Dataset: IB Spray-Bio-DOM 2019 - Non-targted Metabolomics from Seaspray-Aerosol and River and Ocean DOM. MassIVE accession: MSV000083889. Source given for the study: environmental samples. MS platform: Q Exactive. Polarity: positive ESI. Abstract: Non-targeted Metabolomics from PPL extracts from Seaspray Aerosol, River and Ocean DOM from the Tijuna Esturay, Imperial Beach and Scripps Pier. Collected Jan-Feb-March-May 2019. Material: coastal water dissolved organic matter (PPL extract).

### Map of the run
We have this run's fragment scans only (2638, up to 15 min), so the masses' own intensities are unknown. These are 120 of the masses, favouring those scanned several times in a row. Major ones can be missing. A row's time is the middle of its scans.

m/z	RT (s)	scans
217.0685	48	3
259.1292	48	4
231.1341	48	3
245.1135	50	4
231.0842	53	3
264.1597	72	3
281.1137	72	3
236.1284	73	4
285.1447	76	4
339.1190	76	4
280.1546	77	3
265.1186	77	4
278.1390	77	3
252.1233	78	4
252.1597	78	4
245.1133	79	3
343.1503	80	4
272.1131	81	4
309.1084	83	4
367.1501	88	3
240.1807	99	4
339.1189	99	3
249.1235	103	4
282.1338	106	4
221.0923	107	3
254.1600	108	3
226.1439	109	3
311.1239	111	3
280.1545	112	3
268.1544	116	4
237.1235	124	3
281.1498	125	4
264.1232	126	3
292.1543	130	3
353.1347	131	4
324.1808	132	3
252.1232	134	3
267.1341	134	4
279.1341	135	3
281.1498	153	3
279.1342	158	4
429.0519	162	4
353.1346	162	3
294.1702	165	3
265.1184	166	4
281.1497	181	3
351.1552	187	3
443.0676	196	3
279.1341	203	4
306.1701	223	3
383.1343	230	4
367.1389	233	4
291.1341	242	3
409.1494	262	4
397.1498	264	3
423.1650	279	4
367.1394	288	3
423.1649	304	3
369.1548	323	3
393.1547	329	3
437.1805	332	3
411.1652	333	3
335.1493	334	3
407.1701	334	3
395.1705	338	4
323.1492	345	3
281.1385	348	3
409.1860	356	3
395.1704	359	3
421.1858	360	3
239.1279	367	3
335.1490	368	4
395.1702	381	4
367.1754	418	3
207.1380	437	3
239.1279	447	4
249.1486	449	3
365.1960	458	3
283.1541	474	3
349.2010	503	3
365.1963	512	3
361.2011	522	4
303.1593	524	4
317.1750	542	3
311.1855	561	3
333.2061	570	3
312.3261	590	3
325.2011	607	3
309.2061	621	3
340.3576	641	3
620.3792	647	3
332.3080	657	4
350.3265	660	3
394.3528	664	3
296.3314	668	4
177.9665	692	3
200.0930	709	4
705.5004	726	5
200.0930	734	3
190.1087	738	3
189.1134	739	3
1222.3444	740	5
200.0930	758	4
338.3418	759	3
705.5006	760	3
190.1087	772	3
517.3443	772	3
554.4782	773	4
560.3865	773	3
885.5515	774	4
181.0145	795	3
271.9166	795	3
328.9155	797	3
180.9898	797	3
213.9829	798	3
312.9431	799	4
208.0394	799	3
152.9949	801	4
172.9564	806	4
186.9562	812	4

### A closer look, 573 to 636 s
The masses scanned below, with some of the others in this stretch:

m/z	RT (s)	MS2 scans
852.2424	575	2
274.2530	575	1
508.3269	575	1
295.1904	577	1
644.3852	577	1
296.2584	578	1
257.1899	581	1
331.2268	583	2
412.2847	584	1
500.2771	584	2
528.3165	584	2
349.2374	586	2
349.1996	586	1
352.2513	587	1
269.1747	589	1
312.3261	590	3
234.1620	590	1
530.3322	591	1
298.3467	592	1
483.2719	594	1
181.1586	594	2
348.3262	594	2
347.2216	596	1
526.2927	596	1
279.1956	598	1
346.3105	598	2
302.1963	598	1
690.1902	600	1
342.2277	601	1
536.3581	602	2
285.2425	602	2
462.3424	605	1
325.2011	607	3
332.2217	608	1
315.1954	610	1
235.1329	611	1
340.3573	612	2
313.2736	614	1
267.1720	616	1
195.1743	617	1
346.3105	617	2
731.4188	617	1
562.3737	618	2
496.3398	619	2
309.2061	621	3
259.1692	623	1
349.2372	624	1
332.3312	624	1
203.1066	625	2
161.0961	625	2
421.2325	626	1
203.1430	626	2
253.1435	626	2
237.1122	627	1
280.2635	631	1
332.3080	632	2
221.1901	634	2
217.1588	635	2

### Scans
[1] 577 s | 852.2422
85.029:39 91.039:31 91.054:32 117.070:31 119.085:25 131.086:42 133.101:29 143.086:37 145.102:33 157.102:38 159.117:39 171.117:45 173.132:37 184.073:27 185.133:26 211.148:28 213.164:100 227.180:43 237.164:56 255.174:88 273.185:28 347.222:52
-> By mass alone: 173.132 C13H17+, 171.117 C13H15+, 159.117 C12H15+, 157.102 C12H13+, 145.102 C11H13+, 143.086 C11H11+, 133.101 C10H13+, 131.086 C10H11+, 119.085 C9H11+, 117.070 C9H9+, 91.054 C7H7+, 91.039 C3H7O3+, 85.029 C4H5O2+. Often a marker: 91.054 (benzyl or tropylium); isomers are possible.

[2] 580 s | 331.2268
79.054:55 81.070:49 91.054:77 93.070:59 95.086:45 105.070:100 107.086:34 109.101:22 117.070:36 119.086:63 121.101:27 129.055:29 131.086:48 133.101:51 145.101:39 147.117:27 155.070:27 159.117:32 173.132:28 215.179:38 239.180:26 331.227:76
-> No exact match. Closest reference: *OCC1CO1 with * = one 20:4 acyl chain ([M+H]+ 361.2737), shifted by -30.0470 (-C2H6). Likely C21H30O3, observed as [M+H]+. The link is tentative.
Peaks: 79.054: C6H7+ | 81.070: C6H9+ | 91.054: C7H7+ | 93.070: C7H9+ | 95.086: C7H11+ | 105.070: C8H9+ | 107.086: C8H11+ | 109.101: C8H13+ | 117.070: C9H9+ | 119.086: C9H11+ | 121.101: C9H13+ | 129.055: C6H9O3+ | 131.086: C10H11+ | 133.101: C10H13+ | 145.101: C11H13+ | 147.117: C11H15+ | 159.117: C12H15+ | 173.132: C13H17+ | 239.180: C18H23+ | 331.227: C21H31O3+ (precursor)

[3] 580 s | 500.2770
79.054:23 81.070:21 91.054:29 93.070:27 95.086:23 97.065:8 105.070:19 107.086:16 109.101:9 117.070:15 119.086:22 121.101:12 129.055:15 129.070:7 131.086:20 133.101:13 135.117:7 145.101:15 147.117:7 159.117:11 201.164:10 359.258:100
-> [M+H]+ of LPE 20:5, C25H42NO7P (rule-based lipid annotation). The chain is known only by its carbons and double bonds.
Peaks: 79.054: C6H7+ | 81.070: C6H9+ | 91.054: C7H7+ | 93.070: C7H9+ | 95.086: C7H11+ | 97.065: C6H9O+ | 105.070: C8H9+ | 107.086: C8H11+ | 109.101: C8H13+ | 117.070: C9H9+ | 119.086: C9H11+ | 121.101: C9H13+ | 129.055: C6H9O3+ | 129.070: C10H9+ | 131.086: C10H11+ | 133.101: C10H13+ | 135.117: C10H15+ | 145.101: C11H13+ | 147.117: C11H15+ | 159.117: C12H15+ | 201.164: C15H21+ | 359.258: C23H35O3+

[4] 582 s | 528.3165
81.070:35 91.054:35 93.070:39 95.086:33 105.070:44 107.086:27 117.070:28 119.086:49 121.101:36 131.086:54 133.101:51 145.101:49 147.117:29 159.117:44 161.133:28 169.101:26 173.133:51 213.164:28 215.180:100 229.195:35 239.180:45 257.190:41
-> Tentative composition C27H46NO9+.
Peaks: 81.070: C6H9+ | 91.054: C7H7+ | 93.070: C7H9+ | 95.086: C7H11+ | 105.070: C8H9+ | 107.086: C8H11+ | 117.070: C9H9+ | 119.086: C9H11+ | 121.101: C9H13+ | 131.086: C10H11+ | 133.101: C10H13+ | 145.101: C11H13+ | 147.117: C11H15+ | 159.117: C12H15+ | 161.133: C12H17+ | 169.101: C13H13+ | 173.133: C13H17+ | 213.164: C16H21+ | 215.180: C16H23+ | 229.195: C17H25+ | 239.180: C18H23+ | 257.190: C18H25O+

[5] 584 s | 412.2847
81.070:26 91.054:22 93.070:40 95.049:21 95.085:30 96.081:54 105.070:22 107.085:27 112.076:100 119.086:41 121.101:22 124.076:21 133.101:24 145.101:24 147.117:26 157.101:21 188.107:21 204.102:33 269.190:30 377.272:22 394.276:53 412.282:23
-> Composition C26H38NO3+; not identified further.
Peaks: 81.070: C6H9+ | 91.054: C7H7+ | 93.070: C7H9+ | 95.049: C6H7O+ | 95.085: C7H11+ | 96.081: C6H10N+ | 105.070: C8H9+ | 107.085: C8H11+ | 112.076: C6H10NO+ | 119.086: C9H11+ | 121.101: C9H13+ | 124.076: C7H10NO+ | 133.101: C10H13+ | 145.101: C11H13+ | 147.117: C11H15+ | 157.101: C12H13+ | 188.107: C12H14NO+ | 204.102: C12H14NO2+ | 269.190: C19H25O+ | 377.272: C26H35NO+• | 412.282: C26H38NO3+ (precursor)

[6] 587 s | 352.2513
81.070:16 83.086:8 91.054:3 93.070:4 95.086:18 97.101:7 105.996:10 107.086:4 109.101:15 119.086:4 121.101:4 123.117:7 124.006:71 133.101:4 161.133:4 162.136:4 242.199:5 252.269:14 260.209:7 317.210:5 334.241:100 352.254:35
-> Ion C17H38NO4S+, likely [M+H]+ of C17H37NO4S; structure open.
Peaks: 81.070: C6H9+ | 83.086: C6H11+ | 93.070: C7H9+ | 95.086: C7H11+ | 97.101: C7H13+ | 105.996: C2H4NO2S+ | 109.101: C8H13+ | 119.086: C9H11+ | 121.101: C9H13+ | 123.117: C9H15+ | 124.006: C2H6NO3S+ | 252.269: C17H34N+ | 334.241: C17H36NO3S+ | 352.254: C17H38NO4S+ (precursor)

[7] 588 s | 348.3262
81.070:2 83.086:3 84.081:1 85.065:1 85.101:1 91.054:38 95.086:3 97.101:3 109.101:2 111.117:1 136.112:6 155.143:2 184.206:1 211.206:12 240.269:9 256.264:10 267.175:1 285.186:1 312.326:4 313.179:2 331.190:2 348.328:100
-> Composition C23H42NO+; not identified further.
Peaks: 81.070: C6H9+ | 83.086: C6H11+ | 91.054: C7H7+ | 95.086: C7H11+ | 97.101: C7H13+ | 109.101: C8H13+ | 136.112: C9H14N+ | 155.143: C10H19O+ | 211.206: C14H27O+ | 240.269: C16H34N+ | 256.264: C16H34NO+ | 348.328: C23H42NO+ (precursor)
Ranked candidates for C23H42NO [M]+: CCCCCCCCCCCCCC(O)[N+](C)(C)Cc1ccccc1 (in silico) (0.05) | benzyl-(1-hydroxytetradecan-2-yl)-dimethylazanium, CCCCCCCCCCCCC(CO)[N+](C)(C)Cc1ccccc1 (0.03) | CCCCCCCCCCC(O)CCC[N+](C)(C)Cc1ccccc1 (in silico) (0.03) | CCCCCCCCCCCCC(O)C[N+](C)(C)Cc1ccccc1 (in silico) (0.03) | other (0.86)

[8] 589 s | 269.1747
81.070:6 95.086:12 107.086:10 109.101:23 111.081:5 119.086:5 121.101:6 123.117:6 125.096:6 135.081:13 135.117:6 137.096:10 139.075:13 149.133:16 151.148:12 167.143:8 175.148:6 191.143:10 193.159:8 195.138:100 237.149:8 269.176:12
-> Ion C15H25O4+, likely [M+H]+ of C15H24O4; structure open.
Peaks: 81.070: C6H9+ | 95.086: C7H11+ | 107.086: C8H11+ | 109.101: C8H13+ | 111.081: C7H11O+ | 119.086: C9H11+ | 121.101: C9H13+ | 123.117: C9H15+ | 125.096: C8H13O+ | 135.081: C9H11O+ | 135.117: C10H15+ | 137.096: C9H13O+ | 139.075: C8H11O2+ | 149.133: C11H17+ | 151.148: C11H19+ | 167.143: C11H19O+ | 175.148: C13H19+ | 191.143: C13H19O+ | 193.159: C13H21O+ | 195.138: C12H19O2+ | 237.149: C14H21O3+ | 269.176: C15H25O4+ (precursor)

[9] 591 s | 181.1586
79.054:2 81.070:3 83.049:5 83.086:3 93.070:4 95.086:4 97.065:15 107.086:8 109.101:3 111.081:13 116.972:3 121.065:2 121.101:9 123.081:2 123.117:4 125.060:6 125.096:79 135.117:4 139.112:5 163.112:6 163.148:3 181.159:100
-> Composition C12H21O+; not identified further. May be an in-source fragment.
Peaks: 83.049: C5H7O+ | 93.070: C7H9+ | 95.086: C7H11+ | 97.065: C6H9O+ | 107.086: C8H11+ | 109.101: C8H13+ | 111.081: C7H11O+ | 121.101: C9H13+ | 123.117: C9H15+ | 125.096: C8H13O+ | 135.117: C10H15+ | 139.112: C9H15O+ | 181.159: C12H21O+ (precursor)

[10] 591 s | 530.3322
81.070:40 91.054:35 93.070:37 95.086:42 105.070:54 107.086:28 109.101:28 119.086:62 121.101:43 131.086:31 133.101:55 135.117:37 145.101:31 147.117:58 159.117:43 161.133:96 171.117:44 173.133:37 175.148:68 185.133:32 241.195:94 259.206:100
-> Ion C27H48NO9+, likely [M+NH4]+ of C27H44O9; structure open.
Peaks: 81.070: C6H9+ | 91.054: C7H7+ | 93.070: C7H9+ | 95.086: C7H11+ | 105.070: C8H9+ | 107.086: C8H11+ | 109.101: C8H13+ | 119.086: C9H11+ | 121.101: C9H13+ | 131.086: C10H11+ | 133.101: C10H13+ | 135.117: C10H15+ | 145.101: C11H13+ | 147.117: C11H15+ | 159.117: C12H15+ | 161.133: C12H17+ | 171.117: C13H15+ | 173.133: C13H17+ | 175.148: C13H19+ | 185.133: C14H17+ | 241.195: C18H25+ | 259.206: C18H27O+

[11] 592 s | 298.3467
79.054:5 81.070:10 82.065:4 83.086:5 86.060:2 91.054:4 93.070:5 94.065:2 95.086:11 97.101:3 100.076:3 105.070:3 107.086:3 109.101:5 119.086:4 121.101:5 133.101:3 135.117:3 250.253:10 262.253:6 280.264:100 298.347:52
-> Tentative composition C20H44N+. This spectrum alone may not be enough to confirm it. Much of the strong signal is not assigned to this ion.

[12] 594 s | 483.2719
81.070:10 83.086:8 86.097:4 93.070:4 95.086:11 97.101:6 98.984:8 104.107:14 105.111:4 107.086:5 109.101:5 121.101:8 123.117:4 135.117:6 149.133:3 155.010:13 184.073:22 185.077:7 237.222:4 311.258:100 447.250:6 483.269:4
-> Ion C22H44O9P+, likely [M+H]+ of C22H43O9P; structure open.
Peaks: 81.070: C6H9+ | 83.086: C6H11+ | 93.070: C7H9+ | 95.086: C7H11+ | 97.101: C7H13+ | 98.984: H4O4P+ | 107.086: C8H11+ | 109.101: C8H13+ | 121.101: C9H13+ | 135.117: C10H15+ | 155.010: C3H8O5P+ | 311.258: C19H35O3+ | 447.250: C22H40O7P+ | 483.269: C22H44O9P+ (precursor)

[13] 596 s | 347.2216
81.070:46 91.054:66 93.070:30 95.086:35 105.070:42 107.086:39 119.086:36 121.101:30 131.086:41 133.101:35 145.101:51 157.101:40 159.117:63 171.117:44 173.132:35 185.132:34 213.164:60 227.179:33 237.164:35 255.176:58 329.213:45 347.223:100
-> Composition C21H31O4+; not identified further.
Peaks: 81.070: C6H9+ | 91.054: C7H7+ | 93.070: C7H9+ | 95.086: C7H11+ | 105.070: C8H9+ | 107.086: C8H11+ | 119.086: C9H11+ | 121.101: C9H13+ | 131.086: C10H11+ | 133.101: C10H13+ | 145.101: C11H13+ | 157.101: C12H13+ | 159.117: C12H15+ | 171.117: C13H15+ | 173.132: C13H17+ | 185.132: C14H17+ | 213.164: C16H21+ | 227.179: C17H23+ | 237.164: C18H21+ | 347.223: C21H31O4+ (precursor)

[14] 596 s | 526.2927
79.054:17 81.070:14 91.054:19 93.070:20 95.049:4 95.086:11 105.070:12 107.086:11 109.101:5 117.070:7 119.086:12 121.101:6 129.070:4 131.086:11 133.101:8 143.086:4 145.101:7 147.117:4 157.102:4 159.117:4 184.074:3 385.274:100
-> [M+H]+ of LPE 22:6, C27H44NO7P (rule-based lipid annotation). Double-bond position and branching are not determined.
Peaks: 79.054: C6H7+ | 81.070: C6H9+ | 91.054: C7H7+ | 93.070: C7H9+ | 95.086: C7H11+ | 105.070: C8H9+ | 107.086: C8H11+ | 109.101: C8H13+ | 117.070: C9H9+ | 119.086: C9H11+ | 121.101: C9H13+ | 129.070: C10H9+ | 131.086: C10H11+ | 133.101: C10H13+ | 145.101: C11H13+ | 147.117: C11H15+ | 385.274: C25H37O3+

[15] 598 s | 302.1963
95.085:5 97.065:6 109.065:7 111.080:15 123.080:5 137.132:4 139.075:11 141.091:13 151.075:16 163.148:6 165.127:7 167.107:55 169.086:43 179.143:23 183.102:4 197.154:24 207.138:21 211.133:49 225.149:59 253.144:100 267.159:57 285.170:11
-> Composition C15H28NO5+; not identified further.
Peaks: 95.085: C7H11+ | 97.065: C6H9O+ | 109.065: C7H9O+ | 111.080: C7H11O+ | 123.080: C8H11O+ | 137.132: C10H17+ | 139.075: C8H11O2+ | 141.091: C8H13O2+ | 151.075: C9H11O2+ | 163.148: C12H19+ | 165.127: C11H17O+ | 167.107: C10H15O2+ | 169.086: C9H13O3+ | 179.143: C12H19O+ | 183.102: C10H15O3+ | 197.154: C12H21O2+ | 207.138: C13H19O2+ | 211.133: C12H19O3+ | 225.149: C13H21O3+ | 253.144: C14H21O4+ | 267.159: C15H23O4+ | 285.170: C15H25O5+

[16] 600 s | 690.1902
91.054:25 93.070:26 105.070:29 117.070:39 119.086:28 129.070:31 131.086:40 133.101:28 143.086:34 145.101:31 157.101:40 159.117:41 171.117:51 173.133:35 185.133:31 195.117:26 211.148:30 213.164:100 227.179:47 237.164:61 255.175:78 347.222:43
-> By mass alone: 173.133 C13H17+, 171.117 C13H15+, 159.117 C12H15+, 157.101 C12H13+, 145.101 C11H13+, 143.086 C11H11+, 133.101 C10H13+, 131.086 C10H11+, 129.070 C10H9+, 119.086 C9H11+, 117.070 C9H9+, 105.070 C8H9+, 93.070 C7H9+, 91.054 C7H7+. Often a marker: 91.054 (benzyl or tropylium); isomers are possible.

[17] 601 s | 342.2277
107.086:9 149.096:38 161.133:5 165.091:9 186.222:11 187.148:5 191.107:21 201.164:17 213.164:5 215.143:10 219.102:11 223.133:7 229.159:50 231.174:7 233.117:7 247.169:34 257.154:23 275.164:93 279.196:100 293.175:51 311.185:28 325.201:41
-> Ion C18H32NO5+, likely [M+NH4]+ of C18H28O5; structure open.
Peaks: 107.086: C8H11+ | 149.096: C10H13O+ | 161.133: C12H17+ | 165.091: C10H13O2+ | 186.222: C12H28N+ | 187.148: C14H19+ | 201.164: C15H21+ | 213.164: C16H21+ | 215.143: C15H19O+ | 223.133: C13H19O3+ | 229.159: C16H21O+ | 231.174: C16H23O+ | 247.169: C16H23O2+ | 257.154: C17H21O2+ | 275.164: C17H23O3+ | 279.196: C17H27O3+ | 293.175: C17H25O4+ | 311.185: C17H27O5+ | 325.201: C18H29O5+

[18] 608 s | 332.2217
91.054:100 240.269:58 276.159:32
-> Tentative composition C20H30NO3+. This scan alone may not settle the call.
Peaks: 91.054: C7H7+ | 276.159: C16H22NO3+

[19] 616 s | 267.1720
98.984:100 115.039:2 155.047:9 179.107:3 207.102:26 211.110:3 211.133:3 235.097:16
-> [M+H]+ of C12H27O4P; best candidate, uncertain: Tributyl phosphate, CCCCOP(=O)(OCCCC)OCCCC.
Peaks: 98.984: H4O4P+ | 155.047: C4H12O4P+
Ranked candidates for C12H27O4P [M+H]+: Tributyl phosphate, CCCCOP(=O)(OCCCC)OCCCC (0.63) | Triisobutyl phosphate, CC(C)COP(=O)(OCC(C)C)OCC(C)C (0.08) | other (0.29)

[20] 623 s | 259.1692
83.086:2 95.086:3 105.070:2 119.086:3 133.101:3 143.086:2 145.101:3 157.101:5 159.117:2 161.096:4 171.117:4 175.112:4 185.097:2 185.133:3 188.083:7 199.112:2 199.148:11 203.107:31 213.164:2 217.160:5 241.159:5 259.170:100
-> Composition C17H23O2+; not identified further.
Peaks: 83.086: C6H11+ | 95.086: C7H11+ | 105.070: C8H9+ | 119.086: C9H11+ | 133.101: C10H13+ | 143.086: C11H11+ | 145.101: C11H13+ | 157.101: C12H13+ | 159.117: C12H15+ | 161.096: C11H13O+ | 171.117: C13H15+ | 175.112: C12H15O+ | 185.097: C13H13O+ | 185.133: C14H17+ | 188.083: C12H12O2+• | 199.112: C14H15O+ | 199.148: C15H19+ | 203.107: C13H15O2+ | 213.164: C16H21+ | 217.160: C15H21O+ | 241.159: C17H21O+ | 259.170: C17H23O2+ (precursor)

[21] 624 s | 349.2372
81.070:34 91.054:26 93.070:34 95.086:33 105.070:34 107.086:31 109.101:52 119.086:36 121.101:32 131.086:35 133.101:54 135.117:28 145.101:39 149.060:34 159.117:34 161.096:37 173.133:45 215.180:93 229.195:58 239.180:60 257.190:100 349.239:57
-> Composition C21H33O4+; not identified further.
Peaks: 81.070: C6H9+ | 91.054: C7H7+ | 93.070: C7H9+ | 95.086: C7H11+ | 105.070: C8H9+ | 107.086: C8H11+ | 109.101: C8H13+ | 119.086: C9H11+ | 121.101: C9H13+ | 131.086: C10H11+ | 133.101: C10H13+ | 135.117: C10H15+ | 145.101: C11H13+ | 149.060: C9H9O2+ | 159.117: C12H15+ | 161.096: C11H13O+ | 173.133: C13H17+ | 215.180: C16H23+ | 229.195: C17H25+ | 239.180: C18H23+ | 257.190: C18H25O+ | 349.239: C21H33O4+ (precursor)

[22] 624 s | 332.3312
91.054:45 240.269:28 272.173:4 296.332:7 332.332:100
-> Composition C23H42N+; not identified further.
Peaks: 91.054: C7H7+ | 240.269: C16H34N+ | 332.332: C23H42N+ (precursor)

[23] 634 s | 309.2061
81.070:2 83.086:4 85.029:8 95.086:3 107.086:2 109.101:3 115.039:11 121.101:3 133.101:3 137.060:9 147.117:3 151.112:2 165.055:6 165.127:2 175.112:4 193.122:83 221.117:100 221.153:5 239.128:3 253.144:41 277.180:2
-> Composition C18H29O4+; not identified further.
Peaks: 83.086: C6H11+ | 85.029: C4H5O2+ | 115.039: C5H7O3+ | 137.060: C8H9O2+ | 165.055: C9H9O3+ | 175.112: C12H15O+ | 193.122: C12H17O2+ | 221.117: C13H17O3+ | 221.153: C14H21O2+ | 253.144: C14H21O4+

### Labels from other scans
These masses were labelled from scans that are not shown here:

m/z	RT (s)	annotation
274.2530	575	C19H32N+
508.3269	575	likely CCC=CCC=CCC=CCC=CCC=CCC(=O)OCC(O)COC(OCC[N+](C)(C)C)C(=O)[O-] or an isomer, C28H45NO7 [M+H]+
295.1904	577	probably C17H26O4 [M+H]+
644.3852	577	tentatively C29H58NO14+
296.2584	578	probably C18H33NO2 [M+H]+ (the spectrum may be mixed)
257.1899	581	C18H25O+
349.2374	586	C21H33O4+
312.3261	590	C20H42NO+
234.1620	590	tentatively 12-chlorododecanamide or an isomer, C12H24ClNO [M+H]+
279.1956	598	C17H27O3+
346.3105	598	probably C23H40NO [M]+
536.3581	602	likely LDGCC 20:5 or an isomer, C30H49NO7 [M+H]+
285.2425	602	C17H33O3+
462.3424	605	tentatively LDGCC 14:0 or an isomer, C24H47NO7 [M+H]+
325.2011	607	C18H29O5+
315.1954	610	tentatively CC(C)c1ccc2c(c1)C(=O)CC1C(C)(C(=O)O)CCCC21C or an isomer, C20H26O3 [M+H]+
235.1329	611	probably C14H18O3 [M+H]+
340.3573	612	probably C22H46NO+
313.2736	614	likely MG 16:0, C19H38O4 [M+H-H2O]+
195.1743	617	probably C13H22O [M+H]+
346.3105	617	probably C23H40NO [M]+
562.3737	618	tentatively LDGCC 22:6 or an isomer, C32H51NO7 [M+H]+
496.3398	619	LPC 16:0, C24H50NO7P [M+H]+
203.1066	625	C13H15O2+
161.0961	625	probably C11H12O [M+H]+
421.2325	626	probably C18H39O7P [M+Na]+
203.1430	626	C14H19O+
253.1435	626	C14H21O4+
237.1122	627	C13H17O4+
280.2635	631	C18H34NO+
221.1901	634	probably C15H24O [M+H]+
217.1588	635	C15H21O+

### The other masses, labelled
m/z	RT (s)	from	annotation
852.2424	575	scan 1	not assigned
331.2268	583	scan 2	probably C21H30O3 [M+H]+
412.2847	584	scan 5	C26H38NO3+
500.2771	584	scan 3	LPE 20:5, C25H42NO7P [M+H]+
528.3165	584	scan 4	tentatively C27H46NO9+
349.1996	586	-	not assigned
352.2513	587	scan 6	probably C17H37NO4S [M+H]+
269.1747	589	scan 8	probably C15H24O4 [M+H]+
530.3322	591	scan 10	probably C27H44O9 [M+NH4]+
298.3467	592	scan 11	tentatively C20H44N+ (the spectrum may be mixed)
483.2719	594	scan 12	probably C22H43O9P [M+H]+
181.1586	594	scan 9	C12H21O+
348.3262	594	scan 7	C23H42NO+
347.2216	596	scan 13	C21H31O4+
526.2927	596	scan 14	LPE 22:6, C27H44NO7P [M+H]+
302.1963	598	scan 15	C15H28NO5+
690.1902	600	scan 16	not assigned
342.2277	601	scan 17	probably C18H28O5 [M+NH4]+
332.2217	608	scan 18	tentatively C20H30NO3+
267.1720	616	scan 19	tentatively Tributyl phosphate, C12H27O4P [M+H]+, usually a lab contaminant
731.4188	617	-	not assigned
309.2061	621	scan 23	C18H29O4+
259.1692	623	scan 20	C17H23O2+
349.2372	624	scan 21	C21H33O4+
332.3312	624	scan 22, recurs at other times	C23H42N+ (perhaps background, or a peak's tail)
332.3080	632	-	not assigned